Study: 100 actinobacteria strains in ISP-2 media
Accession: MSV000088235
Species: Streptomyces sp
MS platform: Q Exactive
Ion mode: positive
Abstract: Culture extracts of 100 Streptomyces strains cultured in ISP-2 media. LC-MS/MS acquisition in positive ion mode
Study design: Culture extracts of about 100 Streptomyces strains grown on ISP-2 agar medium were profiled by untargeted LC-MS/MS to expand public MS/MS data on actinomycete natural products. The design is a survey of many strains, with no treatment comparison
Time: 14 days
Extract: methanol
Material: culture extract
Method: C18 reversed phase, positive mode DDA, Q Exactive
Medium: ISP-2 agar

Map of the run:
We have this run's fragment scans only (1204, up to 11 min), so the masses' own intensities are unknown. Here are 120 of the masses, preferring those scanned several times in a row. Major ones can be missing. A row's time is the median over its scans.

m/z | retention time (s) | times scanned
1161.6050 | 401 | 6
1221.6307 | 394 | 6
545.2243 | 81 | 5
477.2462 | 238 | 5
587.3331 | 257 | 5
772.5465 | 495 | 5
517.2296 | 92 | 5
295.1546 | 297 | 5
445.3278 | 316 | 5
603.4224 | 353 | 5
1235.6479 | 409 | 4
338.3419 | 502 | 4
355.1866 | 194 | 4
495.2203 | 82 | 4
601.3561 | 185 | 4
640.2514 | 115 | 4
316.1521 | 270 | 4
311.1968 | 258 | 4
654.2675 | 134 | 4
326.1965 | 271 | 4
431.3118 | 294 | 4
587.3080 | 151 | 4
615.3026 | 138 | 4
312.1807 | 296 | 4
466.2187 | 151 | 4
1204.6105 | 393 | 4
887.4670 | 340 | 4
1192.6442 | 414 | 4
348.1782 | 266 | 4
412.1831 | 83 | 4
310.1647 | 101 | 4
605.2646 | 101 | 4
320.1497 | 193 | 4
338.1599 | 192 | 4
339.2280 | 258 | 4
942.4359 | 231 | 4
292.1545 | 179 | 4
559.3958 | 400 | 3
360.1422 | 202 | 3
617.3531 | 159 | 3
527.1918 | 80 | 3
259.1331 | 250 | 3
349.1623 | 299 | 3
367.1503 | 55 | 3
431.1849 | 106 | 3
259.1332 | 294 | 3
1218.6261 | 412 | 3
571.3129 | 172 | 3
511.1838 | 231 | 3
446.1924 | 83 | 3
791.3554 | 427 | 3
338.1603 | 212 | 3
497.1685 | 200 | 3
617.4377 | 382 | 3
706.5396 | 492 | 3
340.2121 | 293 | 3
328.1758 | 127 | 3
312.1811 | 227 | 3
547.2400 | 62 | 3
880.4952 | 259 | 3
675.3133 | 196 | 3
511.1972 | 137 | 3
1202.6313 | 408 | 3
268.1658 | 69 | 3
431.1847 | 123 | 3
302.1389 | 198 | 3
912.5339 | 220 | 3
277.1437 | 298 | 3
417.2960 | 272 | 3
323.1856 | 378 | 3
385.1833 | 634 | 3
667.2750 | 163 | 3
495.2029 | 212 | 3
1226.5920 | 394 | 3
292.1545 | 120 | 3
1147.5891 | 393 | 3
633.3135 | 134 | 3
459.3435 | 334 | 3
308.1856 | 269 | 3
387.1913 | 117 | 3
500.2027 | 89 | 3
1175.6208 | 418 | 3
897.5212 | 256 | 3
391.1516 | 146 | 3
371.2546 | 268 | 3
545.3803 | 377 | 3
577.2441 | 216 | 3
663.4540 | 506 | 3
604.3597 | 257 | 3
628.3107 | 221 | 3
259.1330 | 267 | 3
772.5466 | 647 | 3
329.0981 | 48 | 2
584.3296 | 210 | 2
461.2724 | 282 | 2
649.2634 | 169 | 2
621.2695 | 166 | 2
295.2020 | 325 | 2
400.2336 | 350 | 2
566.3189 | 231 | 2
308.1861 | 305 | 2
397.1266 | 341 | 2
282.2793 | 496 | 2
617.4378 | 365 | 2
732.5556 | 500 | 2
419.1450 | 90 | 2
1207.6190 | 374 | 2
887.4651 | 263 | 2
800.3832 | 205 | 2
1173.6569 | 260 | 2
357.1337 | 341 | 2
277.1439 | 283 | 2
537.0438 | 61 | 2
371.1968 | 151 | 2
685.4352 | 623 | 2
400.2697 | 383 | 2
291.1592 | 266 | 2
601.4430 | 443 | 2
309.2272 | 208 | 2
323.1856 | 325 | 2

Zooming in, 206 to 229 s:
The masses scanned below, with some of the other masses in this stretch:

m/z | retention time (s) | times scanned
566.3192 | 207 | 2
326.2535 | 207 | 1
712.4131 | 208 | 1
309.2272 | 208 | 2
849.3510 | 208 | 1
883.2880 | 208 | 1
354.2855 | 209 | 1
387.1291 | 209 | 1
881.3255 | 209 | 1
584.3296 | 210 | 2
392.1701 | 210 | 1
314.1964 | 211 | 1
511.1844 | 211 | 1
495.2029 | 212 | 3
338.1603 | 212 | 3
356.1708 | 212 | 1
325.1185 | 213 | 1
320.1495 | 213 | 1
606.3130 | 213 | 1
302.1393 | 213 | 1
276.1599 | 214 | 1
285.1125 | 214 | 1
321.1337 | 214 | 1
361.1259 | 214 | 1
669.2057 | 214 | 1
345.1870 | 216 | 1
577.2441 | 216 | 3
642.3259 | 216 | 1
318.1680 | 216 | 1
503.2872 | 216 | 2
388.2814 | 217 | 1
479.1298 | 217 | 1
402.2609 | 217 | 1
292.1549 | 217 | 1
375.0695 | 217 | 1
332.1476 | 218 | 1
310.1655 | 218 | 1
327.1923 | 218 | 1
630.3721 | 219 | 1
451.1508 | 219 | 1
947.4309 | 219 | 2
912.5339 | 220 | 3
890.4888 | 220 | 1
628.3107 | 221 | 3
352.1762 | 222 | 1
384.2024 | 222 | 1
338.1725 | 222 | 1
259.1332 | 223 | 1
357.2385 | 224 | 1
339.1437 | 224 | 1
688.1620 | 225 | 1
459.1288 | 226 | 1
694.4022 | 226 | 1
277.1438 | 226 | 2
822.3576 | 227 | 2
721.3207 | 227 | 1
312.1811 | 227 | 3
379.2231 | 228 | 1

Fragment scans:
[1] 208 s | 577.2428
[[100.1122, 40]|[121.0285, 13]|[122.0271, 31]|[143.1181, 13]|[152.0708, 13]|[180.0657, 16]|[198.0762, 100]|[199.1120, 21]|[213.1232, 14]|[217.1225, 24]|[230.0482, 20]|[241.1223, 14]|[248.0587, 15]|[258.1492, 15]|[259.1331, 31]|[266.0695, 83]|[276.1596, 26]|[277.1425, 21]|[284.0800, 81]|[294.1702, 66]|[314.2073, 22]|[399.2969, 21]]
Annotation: Small ions: 152.0708 C8H10NO2+, 143.1181 C7H15N2O+, 100.1122 C6H14N+.

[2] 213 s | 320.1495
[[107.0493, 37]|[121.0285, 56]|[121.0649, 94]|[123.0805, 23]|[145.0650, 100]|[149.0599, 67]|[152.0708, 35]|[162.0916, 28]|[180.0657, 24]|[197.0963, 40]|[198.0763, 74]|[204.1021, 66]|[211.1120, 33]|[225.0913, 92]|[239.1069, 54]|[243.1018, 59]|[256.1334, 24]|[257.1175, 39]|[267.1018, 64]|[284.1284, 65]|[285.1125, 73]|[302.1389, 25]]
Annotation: Ion C17H22NO5+, likely [M+H]+ of C17H21NO5; structure open.
Peak formulas, by exact mass: 107.0493: C7H7O+; 121.0285: C7H5O2+; 121.0649: C8H9O+; 123.0805: C8H11O+; 145.0650: C10H9O+; 149.0599: C9H9O2+; 152.0708: C8H10NO2+; 162.0916: C10H12NO+; 180.0657: C9H10NO3+; 197.0963: C14H13O+; 198.0763: C9H12NO4+; 204.1021: C12H14NO2+; 211.1120: C15H15O+; 225.0913: C15H13O2+; 239.1069: C16H15O2+; 243.1018: C15H15O3+ (loss of C2H7NO2); 256.1334: C16H18NO2+ (loss of CH2O2 + H2O); 257.1175: C16H17O3+ (loss of CH5NO2); 267.1018: C17H15O3+ (loss of 2 H2O + NH3); 284.1284: C17H18NO3+ (loss of 2 H2O); 285.1125: C17H17O4+ (loss of H2O + NH3); 302.1389: C17H20NO4+ (loss of H2O)

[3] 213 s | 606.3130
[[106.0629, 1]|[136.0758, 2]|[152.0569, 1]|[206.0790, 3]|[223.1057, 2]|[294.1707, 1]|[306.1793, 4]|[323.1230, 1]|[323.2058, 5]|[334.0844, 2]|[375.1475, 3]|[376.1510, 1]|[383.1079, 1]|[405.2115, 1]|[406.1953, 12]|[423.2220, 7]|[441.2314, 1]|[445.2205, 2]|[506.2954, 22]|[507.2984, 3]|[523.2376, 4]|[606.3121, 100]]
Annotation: Ion formula C27H45N5NaO9+; adduct and structure open. Another ion of the same compound would help confirm this.
Peak formulas, by exact mass: 106.0629: C5H9NNa+; 136.0758: C8H10NO+; 152.0569: C5H6N5O+; 206.0790: C9H13NNaO3+; 223.1057: C9H16N2NaO3+; 306.1793: C14H25N3NaO3+; 334.0844: C9H17N3NaO9+; 375.1475: C12H24N4NaO8+; 441.2314: C18H34N4NaO7+; 606.3121: C27H45N5NaO9+ (precursor)

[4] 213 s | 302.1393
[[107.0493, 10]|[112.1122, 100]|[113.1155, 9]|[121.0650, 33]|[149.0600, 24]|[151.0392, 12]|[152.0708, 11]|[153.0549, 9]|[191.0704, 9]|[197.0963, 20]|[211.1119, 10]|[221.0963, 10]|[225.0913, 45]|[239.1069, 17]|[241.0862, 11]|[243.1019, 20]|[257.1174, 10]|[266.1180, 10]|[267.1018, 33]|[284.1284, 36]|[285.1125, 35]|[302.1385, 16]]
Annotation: Elutes with scan 2, and the two masses fit one molecule, C17H21NO5, as [M+H]+ there and [M+H-H2O]+ here. The ion is then C17H20NO4+.
Peak formulas, by exact mass: 107.0493: C7H7O+; 112.1122: C7H14N+; 121.0650: C8H9O+; 149.0600: C9H9O2+; 151.0392: C8H7O3+; 152.0708: C8H10NO2+; 153.0549: C8H9O3+; 191.0704: C11H11O3+; 197.0963: C14H13O+; 211.1119: C15H15O+ (loss of C2H5NO3); 221.0963: C16H13O+; 225.0913: C15H13O2+ (loss of C2H7NO2); 239.1069: C16H15O2+ (loss of CH5NO2); 241.0862: C15H13O3+ (loss of C2H7NO); 243.1019: C15H15O3+ (loss of C2H5NO); 257.1174: C16H17O3+ (loss of CH3NO); 266.1180: C17H16NO2+ (loss of 2 H2O); 267.1018: C17H15O3+ (loss of H2O + NH3); 284.1284: C17H18NO3+ (loss of H2O); 285.1125: C17H17O4+ (loss of NH3); 302.1385: C17H20NO4+ (precursor)

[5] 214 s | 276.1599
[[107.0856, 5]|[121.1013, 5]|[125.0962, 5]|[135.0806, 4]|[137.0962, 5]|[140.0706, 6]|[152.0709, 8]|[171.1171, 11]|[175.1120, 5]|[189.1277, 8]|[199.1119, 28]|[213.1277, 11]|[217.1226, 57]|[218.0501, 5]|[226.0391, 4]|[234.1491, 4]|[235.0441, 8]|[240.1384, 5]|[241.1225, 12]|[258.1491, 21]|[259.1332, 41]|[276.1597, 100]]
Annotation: Ion formula C16H22NO3+; adduct and structure open.
Peak formulas, by exact mass: 107.0856: C8H11+; 121.1013: C9H13+; 125.0962: C8H13O+; 135.0806: C9H11O+; 137.0962: C9H13O+; 140.0706: C7H10NO2+; 152.0709: C8H10NO2+; 171.1171: C13H15+; 175.1120: C12H15O+; 189.1277: C13H17O+ (loss of C3H5NO2); 199.1119: C14H15O+ (loss of C2H7NO2); 213.1277: C15H17O+ (loss of CH5NO2); 217.1226: C14H17O2+ (loss of C2H5NO); 234.1491: C14H20NO2+ (loss of C2H2O); 240.1384: C16H18NO+ (loss of 2 H2O); 241.1225: C16H17O2+ (loss of H2O + NH3); 258.1491: C16H20NO2+ (loss of H2O); 259.1332: C16H19O3+ (loss of NH3); 276.1597: C16H22NO3+ (precursor)

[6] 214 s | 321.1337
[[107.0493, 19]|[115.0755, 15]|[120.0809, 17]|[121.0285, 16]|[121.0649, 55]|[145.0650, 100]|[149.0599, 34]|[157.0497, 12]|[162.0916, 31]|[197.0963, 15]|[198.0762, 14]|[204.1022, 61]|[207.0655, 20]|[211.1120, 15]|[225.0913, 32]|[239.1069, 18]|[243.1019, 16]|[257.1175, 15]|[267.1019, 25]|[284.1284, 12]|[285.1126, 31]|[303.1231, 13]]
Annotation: Losses from the precursor: H2O to 303.1231, 2 H2O to 285.1126, 3 H2O to 267.1019, CH2O2 + H2O to 257.1175. Small ions: 121.0649 C8H9O+, 120.0809 C8H10N+, 115.0755 C6H11O2+, 107.0493 C7H7O+.

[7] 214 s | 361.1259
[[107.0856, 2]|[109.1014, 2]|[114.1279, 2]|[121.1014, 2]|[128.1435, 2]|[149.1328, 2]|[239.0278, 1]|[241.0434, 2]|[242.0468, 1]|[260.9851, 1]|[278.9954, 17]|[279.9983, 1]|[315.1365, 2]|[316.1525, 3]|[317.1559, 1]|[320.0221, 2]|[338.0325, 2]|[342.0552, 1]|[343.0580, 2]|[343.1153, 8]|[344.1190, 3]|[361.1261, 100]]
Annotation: Best ion formula, uncertain: C17H22NaO7+.

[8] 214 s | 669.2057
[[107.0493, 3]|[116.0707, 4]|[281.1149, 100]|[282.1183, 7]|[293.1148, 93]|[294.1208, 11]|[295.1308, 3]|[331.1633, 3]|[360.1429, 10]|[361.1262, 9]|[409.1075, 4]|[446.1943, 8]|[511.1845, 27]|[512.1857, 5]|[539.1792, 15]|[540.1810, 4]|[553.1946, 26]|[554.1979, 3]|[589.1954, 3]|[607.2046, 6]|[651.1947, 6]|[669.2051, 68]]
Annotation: Best ion formula, uncertain: C32H29N8O9+.
Peak formulas, by exact mass: 607.2046: C31H27N8O6+ (loss of CH2O3); 651.1947: C32H27N8O8+ (loss of H2O); 669.2051: C32H29N8O9+ (precursor)

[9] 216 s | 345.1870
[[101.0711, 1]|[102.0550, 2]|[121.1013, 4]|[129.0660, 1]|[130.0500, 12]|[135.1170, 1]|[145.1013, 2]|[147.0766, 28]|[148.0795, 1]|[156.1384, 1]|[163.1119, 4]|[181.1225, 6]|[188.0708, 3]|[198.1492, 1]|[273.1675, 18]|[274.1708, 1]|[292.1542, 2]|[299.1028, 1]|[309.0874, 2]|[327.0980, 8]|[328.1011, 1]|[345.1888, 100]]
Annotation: Small ions: 163.1119 C11H15O+, 145.1013 C11H13+, 135.1170 C10H15+, 130.0500 C5H8NO3+, 121.1013 C9H13+, 102.0550 C4H8NO2+.

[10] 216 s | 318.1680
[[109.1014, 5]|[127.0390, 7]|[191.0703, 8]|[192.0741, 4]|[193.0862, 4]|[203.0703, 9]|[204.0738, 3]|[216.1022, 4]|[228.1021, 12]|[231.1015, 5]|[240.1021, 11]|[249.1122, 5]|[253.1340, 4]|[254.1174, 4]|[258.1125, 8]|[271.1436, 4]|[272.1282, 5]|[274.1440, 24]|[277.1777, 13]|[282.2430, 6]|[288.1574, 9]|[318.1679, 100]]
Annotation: Losses from the precursor: CH2O to 288.1574. Small ions: 109.1014 C8H13+.

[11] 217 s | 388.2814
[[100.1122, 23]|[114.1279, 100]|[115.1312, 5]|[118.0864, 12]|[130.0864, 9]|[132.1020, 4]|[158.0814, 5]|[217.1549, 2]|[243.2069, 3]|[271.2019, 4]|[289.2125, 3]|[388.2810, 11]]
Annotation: Ion C19H38N3O5+, likely [M+H]+ of C19H37N3O5; structure open.
Peak formulas, by exact mass: 100.1122: C6H14N+; 114.1279: C7H16N+; 118.0864: C5H12NO2+; 130.0864: C6H12NO2+; 158.0814: C7H12NO3+; 271.2019: C14H27N2O3+; 388.2810: C19H38N3O5+ (precursor)

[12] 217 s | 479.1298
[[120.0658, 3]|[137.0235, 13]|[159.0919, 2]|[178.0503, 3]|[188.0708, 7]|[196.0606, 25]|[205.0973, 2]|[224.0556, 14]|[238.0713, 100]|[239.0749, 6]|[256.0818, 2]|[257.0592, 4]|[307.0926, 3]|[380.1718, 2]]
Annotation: Ion C21H23N2O11+, likely [M+H]+ of C21H22N2O11; structure open.
Peak formulas, by exact mass: 137.0235: C7H5O3+; 188.0708: C11H10NO2+; 196.0606: C9H10NO4+; 224.0556: C10H10NO5+; 238.0713: C11H12NO5+
Candidates for C21H22N2O11 [M+H]+, with the chance of each: COC(=O)C(COC(=O)C(CO)NC(=O)c1cccc(O)c1O)NC(=O)c1cccc(O)c1O (in silico): 0.21; COC(=O)C(COC(=O)c1cccc(O)c1O)NC(=O)C(CO)NC(=O)c1cccc(O)c1O (in silico): 0.03; something else: 0.76

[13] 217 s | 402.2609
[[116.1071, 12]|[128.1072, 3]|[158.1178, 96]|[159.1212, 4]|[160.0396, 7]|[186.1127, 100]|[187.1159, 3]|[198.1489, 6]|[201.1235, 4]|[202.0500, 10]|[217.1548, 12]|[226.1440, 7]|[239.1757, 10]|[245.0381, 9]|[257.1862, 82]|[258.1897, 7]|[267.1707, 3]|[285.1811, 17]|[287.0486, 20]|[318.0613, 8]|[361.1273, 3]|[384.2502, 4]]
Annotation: Best ion formula, uncertain: C19H36N3O6+.
Peak formulas, by exact mass: 116.1071: C6H14NO+; 158.1178: C8H16NO2+; 160.0396: C9H6NO2+; 186.1127: C9H16NO3+; 198.1489: C11H20NO2+; 202.0500: C11H8NO3+; 217.1548: C10H21N2O3+; 226.1440: C12H20NO3+; 239.1757: C13H23N2O2+; 257.1862: C13H25N2O3+; 285.1811: C14H25N2O4+

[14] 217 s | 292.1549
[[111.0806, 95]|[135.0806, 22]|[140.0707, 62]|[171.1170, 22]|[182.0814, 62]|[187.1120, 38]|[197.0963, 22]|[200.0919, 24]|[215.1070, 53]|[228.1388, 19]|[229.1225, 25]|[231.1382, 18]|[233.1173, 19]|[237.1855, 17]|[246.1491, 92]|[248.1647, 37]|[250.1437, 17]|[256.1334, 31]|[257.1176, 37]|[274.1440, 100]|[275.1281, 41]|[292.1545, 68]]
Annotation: Ion formula C16H22NO4+; adduct and structure open.
Peak formulas, by exact mass: 111.0806: C7H11O+; 135.0806: C9H11O+; 140.0707: C7H10NO2+; 171.1170: C13H15+; 182.0814: C9H12NO3+; 187.1120: C13H15O+; 197.0963: C14H13O+; 200.0919: C9H14NO4+ (loss of C7H8); 215.1070: C14H15O2+ (loss of C2H7NO2); 228.1388: C15H18NO+ (loss of CH2O2 + H2O); 229.1225: C15H17O2+ (loss of CH5NO2); 231.1382: C15H19O2+ (loss of CH3NO2); 233.1173: C14H17O3+ (loss of C2H5NO); 246.1491: C15H20NO2+ (loss of CH2O2); 248.1647: C15H22NO2+ (loss of CO2); 250.1437: C14H20NO3+ (loss of C2H2O); 256.1334: C16H18NO2+ (loss of 2 H2O); 257.1176: C16H17O3+ (loss of H2O + NH3); 274.1440: C16H20NO3+ (loss of H2O); 275.1281: C16H19O4+ (loss of NH3); 292.1545: C16H22NO4+ (precursor)

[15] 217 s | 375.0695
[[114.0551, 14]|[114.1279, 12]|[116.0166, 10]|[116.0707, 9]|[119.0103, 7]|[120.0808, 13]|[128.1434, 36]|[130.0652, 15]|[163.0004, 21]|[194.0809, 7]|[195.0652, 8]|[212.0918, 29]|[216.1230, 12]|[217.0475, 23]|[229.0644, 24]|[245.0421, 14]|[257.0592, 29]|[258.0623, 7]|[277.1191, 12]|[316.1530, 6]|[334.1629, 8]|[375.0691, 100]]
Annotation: Small ions: 130.0652 C9H8N+, 128.1434 C8H18N+, 120.0808 C8H10N+, 116.0707 C5H10NO2+, 114.1279 C7H16N+, 114.0551 C5H8NO2+.

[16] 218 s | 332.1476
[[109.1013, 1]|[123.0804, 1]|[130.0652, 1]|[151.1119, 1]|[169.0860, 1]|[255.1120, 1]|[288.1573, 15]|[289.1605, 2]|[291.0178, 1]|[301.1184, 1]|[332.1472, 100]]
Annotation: Ion C16H23NNaO5+, likely [M+Na]+ of C16H23NO5; structure open. Another ion of the same compound would help confirm this.
Peak formulas, by exact mass: 109.1013: C8H13+; 151.1119: C10H15O+; 169.0860: C9H13O3+; 288.1573: C15H23NNaO3+ (loss of CO2); 332.1472: C16H23NNaO5+ (precursor)

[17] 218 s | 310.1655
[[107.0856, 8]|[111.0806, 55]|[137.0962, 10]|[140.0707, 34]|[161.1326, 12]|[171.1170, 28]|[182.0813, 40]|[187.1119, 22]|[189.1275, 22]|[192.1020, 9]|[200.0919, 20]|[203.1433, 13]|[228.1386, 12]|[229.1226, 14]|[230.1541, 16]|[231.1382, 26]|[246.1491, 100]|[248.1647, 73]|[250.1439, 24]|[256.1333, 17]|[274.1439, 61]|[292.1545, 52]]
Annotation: Elutes with scan 16, and the two masses fit one molecule, C16H23NO5, as [M+Na]+ there and [M+H]+ here. That would make the ion C16H24NO5+.
Peak formulas, by exact mass: 107.0856: C8H11+; 111.0806: C7H11O+; 137.0962: C9H13O+; 140.0707: C7H10NO2+; 161.1326: C12H17+; 171.1170: C13H15+; 182.0813: C9H12NO3+; 187.1119: C13H15O+; 189.1275: C13H17O+; 192.1020: C11H14NO2+; 200.0919: C9H14NO4+; 203.1433: C14H19O+; 228.1386: C15H18NO+; 229.1226: C15H17O2+; 230.1541: C15H20NO+ (loss of CH4O4); 231.1382: C15H19O2+ (loss of CH5NO3); 246.1491: C15H20NO2+ (loss of CH2O2 + H2O); 248.1647: C15H22NO2+ (loss of CH2O3); 250.1439: C14H20NO3+ (loss of C2H4O2); 256.1333: C16H18NO2+ (loss of 3 H2O); 274.1439: C16H20NO3+ (loss of 2 H2O); 292.1545: C16H22NO4+ (loss of H2O)

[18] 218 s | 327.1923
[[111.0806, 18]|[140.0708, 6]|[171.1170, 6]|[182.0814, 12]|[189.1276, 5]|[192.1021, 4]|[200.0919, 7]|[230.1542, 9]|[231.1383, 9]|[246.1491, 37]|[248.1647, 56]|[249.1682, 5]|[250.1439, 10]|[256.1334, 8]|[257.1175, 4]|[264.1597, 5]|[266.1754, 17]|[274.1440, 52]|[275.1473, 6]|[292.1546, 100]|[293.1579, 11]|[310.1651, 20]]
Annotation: Elutes with scan 16, and together they fit one molecule, C16H23NO5, as [M+Na]+ there and [M+NH4]+ here. That would make the ion C16H27N2O5+.
Peak formulas, by exact mass: 111.0806: C7H11O+; 140.0708: C7H10NO2+; 171.1170: C13H15+; 182.0814: C9H12NO3+; 189.1276: C13H17O+; 200.0919: C9H14NO4+; 230.1542: C15H20NO+; 231.1383: C15H19O2+; 246.1491: C15H20NO2+; 248.1647: C15H22NO2+ (loss of CH5NO3); 250.1439: C14H20NO3+ (loss of C2H7NO2); 256.1334: C16H18NO2+; 264.1597: C15H22NO3+ (loss of CH5NO2); 266.1754: C15H24NO3+ (loss of CH3NO2); 274.1440: C16H20NO3+ (loss of 2 H2O + NH3); 292.1546: C16H22NO4+ (loss of H2O + NH3); 310.1651: C16H24NO5+ (loss of NH3)

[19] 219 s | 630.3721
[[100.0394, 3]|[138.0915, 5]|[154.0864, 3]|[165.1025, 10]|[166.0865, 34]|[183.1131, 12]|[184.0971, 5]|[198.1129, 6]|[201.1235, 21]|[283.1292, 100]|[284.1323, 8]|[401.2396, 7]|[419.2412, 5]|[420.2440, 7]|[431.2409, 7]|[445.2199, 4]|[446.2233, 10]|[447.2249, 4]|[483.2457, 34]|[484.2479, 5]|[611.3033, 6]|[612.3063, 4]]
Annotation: Small ions: 165.1025 C9H13N2O+, 138.0915 C8H12NO+.

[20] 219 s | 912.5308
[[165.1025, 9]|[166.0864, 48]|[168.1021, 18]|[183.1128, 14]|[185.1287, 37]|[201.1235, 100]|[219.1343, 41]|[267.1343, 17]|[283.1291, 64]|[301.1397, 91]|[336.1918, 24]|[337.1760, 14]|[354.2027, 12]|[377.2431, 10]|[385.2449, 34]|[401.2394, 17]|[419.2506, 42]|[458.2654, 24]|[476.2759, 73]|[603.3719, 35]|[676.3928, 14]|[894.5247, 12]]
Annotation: Losses from the precursor: H2O to 894.5247. Small ions: 165.1025 C9H13N2O+.

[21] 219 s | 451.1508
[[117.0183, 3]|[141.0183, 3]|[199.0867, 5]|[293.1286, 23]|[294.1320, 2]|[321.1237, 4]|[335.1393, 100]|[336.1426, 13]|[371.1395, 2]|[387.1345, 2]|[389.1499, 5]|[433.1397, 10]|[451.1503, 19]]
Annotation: Best ion formula, uncertain: C24H23N2O7+.
Peak formulas, by exact mass: 199.0867: C12H11N2O+; 293.1286: C18H17N2O2+; 335.1393: C20H19N2O3+; 389.1499: C23H21N2O4+ (loss of CH2O3); 433.1397: C24H21N2O6+ (loss of H2O); 451.1503: C24H23N2O7+ (precursor)

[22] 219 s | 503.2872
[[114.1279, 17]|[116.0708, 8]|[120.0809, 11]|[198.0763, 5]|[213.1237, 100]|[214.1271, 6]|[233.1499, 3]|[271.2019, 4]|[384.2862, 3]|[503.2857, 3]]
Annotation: [M+H]+ of C26H38N4O6; a weak lead is Probestin, CC(C)CC(NC(=O)C(O)C(N)Cc1ccccc1)C(=O)N1CCCC1C(=O)N1CCCC1C(=O)O or something close to it.
Peak formulas, by exact mass: 114.1279: C7H16N+; 116.0708: C5H10NO2+; 120.0809: C8H10N+; 198.0763: C9H12NO4+; 213.1237: C10H17N2O3+; 271.2019: C14H27N2O3+; 503.2857: C26H39N4O6+ (precursor)
Candidates for C26H38N4O6 [M+H]+, with the chance of each: Probestin, CC(C)CC(NC(=O)C(O)C(N)Cc1ccccc1)C(=O)N1CCCC1C(=O)N1CCCC1C(=O)O: 0.39; CCC(C)C(NC(=O)C(O)C(N)Cc1ccccc1)C(=O)N1CCCC1C(=O)N1CCCC1C(=O)O (in silico): 0.04; something else: 0.57

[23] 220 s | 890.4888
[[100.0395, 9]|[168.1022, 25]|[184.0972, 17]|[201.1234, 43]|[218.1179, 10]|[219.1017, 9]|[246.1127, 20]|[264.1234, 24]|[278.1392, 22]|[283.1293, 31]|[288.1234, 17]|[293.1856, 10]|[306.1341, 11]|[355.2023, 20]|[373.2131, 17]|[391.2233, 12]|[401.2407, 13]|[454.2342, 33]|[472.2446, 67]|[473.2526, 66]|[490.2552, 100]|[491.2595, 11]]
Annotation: Small ions: 100.0395 C4H6NO2+.

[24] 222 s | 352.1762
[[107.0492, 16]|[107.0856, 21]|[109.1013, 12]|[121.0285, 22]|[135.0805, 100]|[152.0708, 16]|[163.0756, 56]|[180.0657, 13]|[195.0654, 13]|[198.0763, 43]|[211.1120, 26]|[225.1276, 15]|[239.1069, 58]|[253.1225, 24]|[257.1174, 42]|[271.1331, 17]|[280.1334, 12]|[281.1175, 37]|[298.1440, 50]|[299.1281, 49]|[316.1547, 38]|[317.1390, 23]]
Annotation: Ion C18H26NO6+, likely [M+H]+ of C18H25NO6; structure open.
Peak formulas, by exact mass: 107.0492: C7H7O+; 107.0856: C8H11+; 109.1013: C8H13+; 121.0285: C7H5O2+; 135.0805: C9H11O+; 152.0708: C8H10NO2+; 163.0756: C10H11O2+; 180.0657: C9H10NO3+; 195.0654: C10H11O4+; 198.0763: C9H12NO4+; 211.1120: C15H15O+; 225.1276: C16H17O+; 239.1069: C16H15O2+; 253.1225: C17H17O2+; 257.1174: C16H17O3+; 271.1331: C17H19O3+; 280.1334: C18H18NO2+; 281.1175: C18H17O3+; 298.1440: C18H20NO3+ (loss of 3 H2O); 299.1281: C18H19O4+ (loss of 2 H2O + NH3); 316.1547: C18H22NO4+ (loss of 2 H2O); 317.1390: C18H21O5+ (loss of H2O + NH3)

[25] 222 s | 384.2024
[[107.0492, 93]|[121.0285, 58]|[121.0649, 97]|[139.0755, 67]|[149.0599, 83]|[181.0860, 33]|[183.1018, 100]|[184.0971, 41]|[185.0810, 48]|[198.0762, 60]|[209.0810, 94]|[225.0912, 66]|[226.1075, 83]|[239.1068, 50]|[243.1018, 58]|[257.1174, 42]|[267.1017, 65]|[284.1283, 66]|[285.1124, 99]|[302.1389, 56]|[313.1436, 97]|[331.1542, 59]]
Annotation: Ion C19H30NO7+, likely [M+H]+ of C19H29NO7; structure open.
Peak formulas, by exact mass: 107.0492: C7H7O+; 121.0285: C7H5O2+; 121.0649: C8H9O+; 139.0755: C8H11O2+; 149.0599: C9H9O2+; 181.0860: C10H13O3+; 183.1018: C10H15O3+; 184.0971: C9H14NO3+; 185.0810: C9H13O4+; 198.0762: C9H12NO4+; 209.0810: C11H13O4+; 226.1075: C11H16NO4+; 239.1068: C16H15O2+; 257.1174: C16H17O3+; 267.1017: C17H15O3+; 284.1283: C17H18NO3+; 285.1124: C17H17O4+; 302.1389: C17H20NO4+; 313.1436: C19H21O4+; 331.1542: C19H23O5+ (loss of 2 H2O + NH3)

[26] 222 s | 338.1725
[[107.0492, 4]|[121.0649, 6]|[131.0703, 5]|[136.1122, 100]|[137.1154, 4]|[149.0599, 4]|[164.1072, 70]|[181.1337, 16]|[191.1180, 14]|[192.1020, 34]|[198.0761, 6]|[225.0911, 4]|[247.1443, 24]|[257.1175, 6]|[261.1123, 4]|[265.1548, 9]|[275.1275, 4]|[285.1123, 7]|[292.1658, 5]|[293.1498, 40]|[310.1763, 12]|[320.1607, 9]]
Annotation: Ranked ion formulas (unconfirmed): C16H24N3O5+ 0.54. The first would be C16H23N3O5 as [M+H]+. If C16H24N3O5+: assigned product ions: 320.1607 C16H22N3O4+, 310.1763 C15H24N3O4+, 293.1498 C15H21N2O4+, 292.1658 C15H22N3O3+, 265.1548 C14H21N2O3+, 247.1443 C14H19N2O2+, 198.0761 C9H12NO4+, 192.1020 C11H14NO2+, 191.1180 C11H15N2O+, 181.1337 C10H17N2O+, 164.1072 C10H14NO+, 149.0599 C9H9O2+, 136.1122 C9H14N+, 131.0703 C6H11O3+, 121.0649 C8H9O+.

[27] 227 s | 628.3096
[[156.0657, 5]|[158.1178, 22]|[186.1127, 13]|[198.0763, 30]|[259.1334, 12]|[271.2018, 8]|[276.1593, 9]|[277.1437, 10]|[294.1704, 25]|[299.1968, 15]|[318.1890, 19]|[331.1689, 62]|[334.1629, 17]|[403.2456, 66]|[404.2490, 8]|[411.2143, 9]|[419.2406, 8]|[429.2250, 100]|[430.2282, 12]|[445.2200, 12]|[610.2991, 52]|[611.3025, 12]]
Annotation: Losses from the precursor: H2O to 610.2991. Small ions: 158.1178 C8H16NO2+, 156.0657 C7H10NO3+. Ranked ion formulas (unconfirmed): C32H47NNaO10+ 0.35.

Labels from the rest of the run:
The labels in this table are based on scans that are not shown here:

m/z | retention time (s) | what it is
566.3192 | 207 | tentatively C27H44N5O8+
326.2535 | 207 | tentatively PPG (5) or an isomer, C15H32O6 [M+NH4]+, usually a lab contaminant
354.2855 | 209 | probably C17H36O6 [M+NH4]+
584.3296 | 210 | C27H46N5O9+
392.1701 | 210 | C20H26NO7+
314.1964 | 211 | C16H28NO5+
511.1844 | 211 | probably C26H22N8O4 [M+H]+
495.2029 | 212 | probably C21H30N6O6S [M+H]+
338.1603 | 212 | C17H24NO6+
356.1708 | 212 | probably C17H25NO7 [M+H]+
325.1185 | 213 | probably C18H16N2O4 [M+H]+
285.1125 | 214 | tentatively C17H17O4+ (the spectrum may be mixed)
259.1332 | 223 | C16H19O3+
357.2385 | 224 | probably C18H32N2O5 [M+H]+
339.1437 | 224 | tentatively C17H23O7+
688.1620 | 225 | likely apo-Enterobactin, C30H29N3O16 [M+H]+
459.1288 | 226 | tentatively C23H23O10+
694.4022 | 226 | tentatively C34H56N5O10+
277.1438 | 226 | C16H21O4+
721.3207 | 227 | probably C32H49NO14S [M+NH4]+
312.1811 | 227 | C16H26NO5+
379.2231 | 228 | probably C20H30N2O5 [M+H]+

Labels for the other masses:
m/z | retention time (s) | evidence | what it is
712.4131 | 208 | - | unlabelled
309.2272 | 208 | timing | probably [M+H]+ of the molecule that gives 326.2535 (tentatively PPG (5) or an isomer), usually a lab contaminant
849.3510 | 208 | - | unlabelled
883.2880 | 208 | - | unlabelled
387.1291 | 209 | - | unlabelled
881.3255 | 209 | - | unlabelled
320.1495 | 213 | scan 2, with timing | probably [M+H-2H2O]+ of the molecule that gives 356.1708 (C17H25NO7)
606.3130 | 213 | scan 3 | probably C27H45N5NaO9+
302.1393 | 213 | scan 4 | C17H20NO4+
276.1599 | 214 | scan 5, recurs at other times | C16H22NO3+ (perhaps background, or a peak's tail)
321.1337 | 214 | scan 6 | unlabelled
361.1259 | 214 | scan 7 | tentatively C17H22NaO7+
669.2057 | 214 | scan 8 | tentatively C32H29N8O9+
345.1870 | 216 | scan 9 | unlabelled
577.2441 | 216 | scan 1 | unlabelled
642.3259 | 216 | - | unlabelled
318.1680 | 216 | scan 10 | unlabelled
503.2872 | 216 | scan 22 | tentatively Probestin or an isomer, C26H38N4O6 [M+H]+
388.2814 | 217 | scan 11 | probably C19H37N3O5 [M+H]+
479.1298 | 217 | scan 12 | probably C21H22N2O11 [M+H]+
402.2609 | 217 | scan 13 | tentatively C19H36N3O6+
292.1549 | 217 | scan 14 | C16H22NO4+
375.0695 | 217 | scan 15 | unlabelled
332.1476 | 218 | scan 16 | probably C16H23NO5 [M+Na]+
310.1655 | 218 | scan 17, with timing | probably [M+H]+ of the molecule that gives 332.1476 (C16H23NO5)
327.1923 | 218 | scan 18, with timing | probably [M+NH4]+ of the molecule that gives 332.1476 (C16H23NO5)
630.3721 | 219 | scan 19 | unlabelled
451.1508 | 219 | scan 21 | tentatively C24H23N2O7+
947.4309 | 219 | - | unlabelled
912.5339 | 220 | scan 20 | unlabelled
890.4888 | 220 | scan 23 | unlabelled
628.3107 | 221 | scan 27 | unlabelled
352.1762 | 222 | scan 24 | probably C18H25NO6 [M+H]+
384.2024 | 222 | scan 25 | probably C19H29NO7 [M+H]+
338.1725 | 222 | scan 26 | unlabelled
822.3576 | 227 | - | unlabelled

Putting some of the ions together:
- At 207 s, 2 masses probably come from one molecule, tentatively PPG (5) or an isomer (C15H32O6), usually a lab contaminant: 326.2535 [M+NH4]+ and 309.2272 [M+H]+.
- At 212 s, 2 masses probably come from one molecule, C17H25NO7: 356.1708 [M+H]+ and 320.1495 [M+H-2H2O]+.
- At 218 s, 3 masses probably come from one molecule, C16H23NO5: 332.1476 [M+Na]+, 310.1655 [M+H]+ and 327.1923 [M+NH4]+.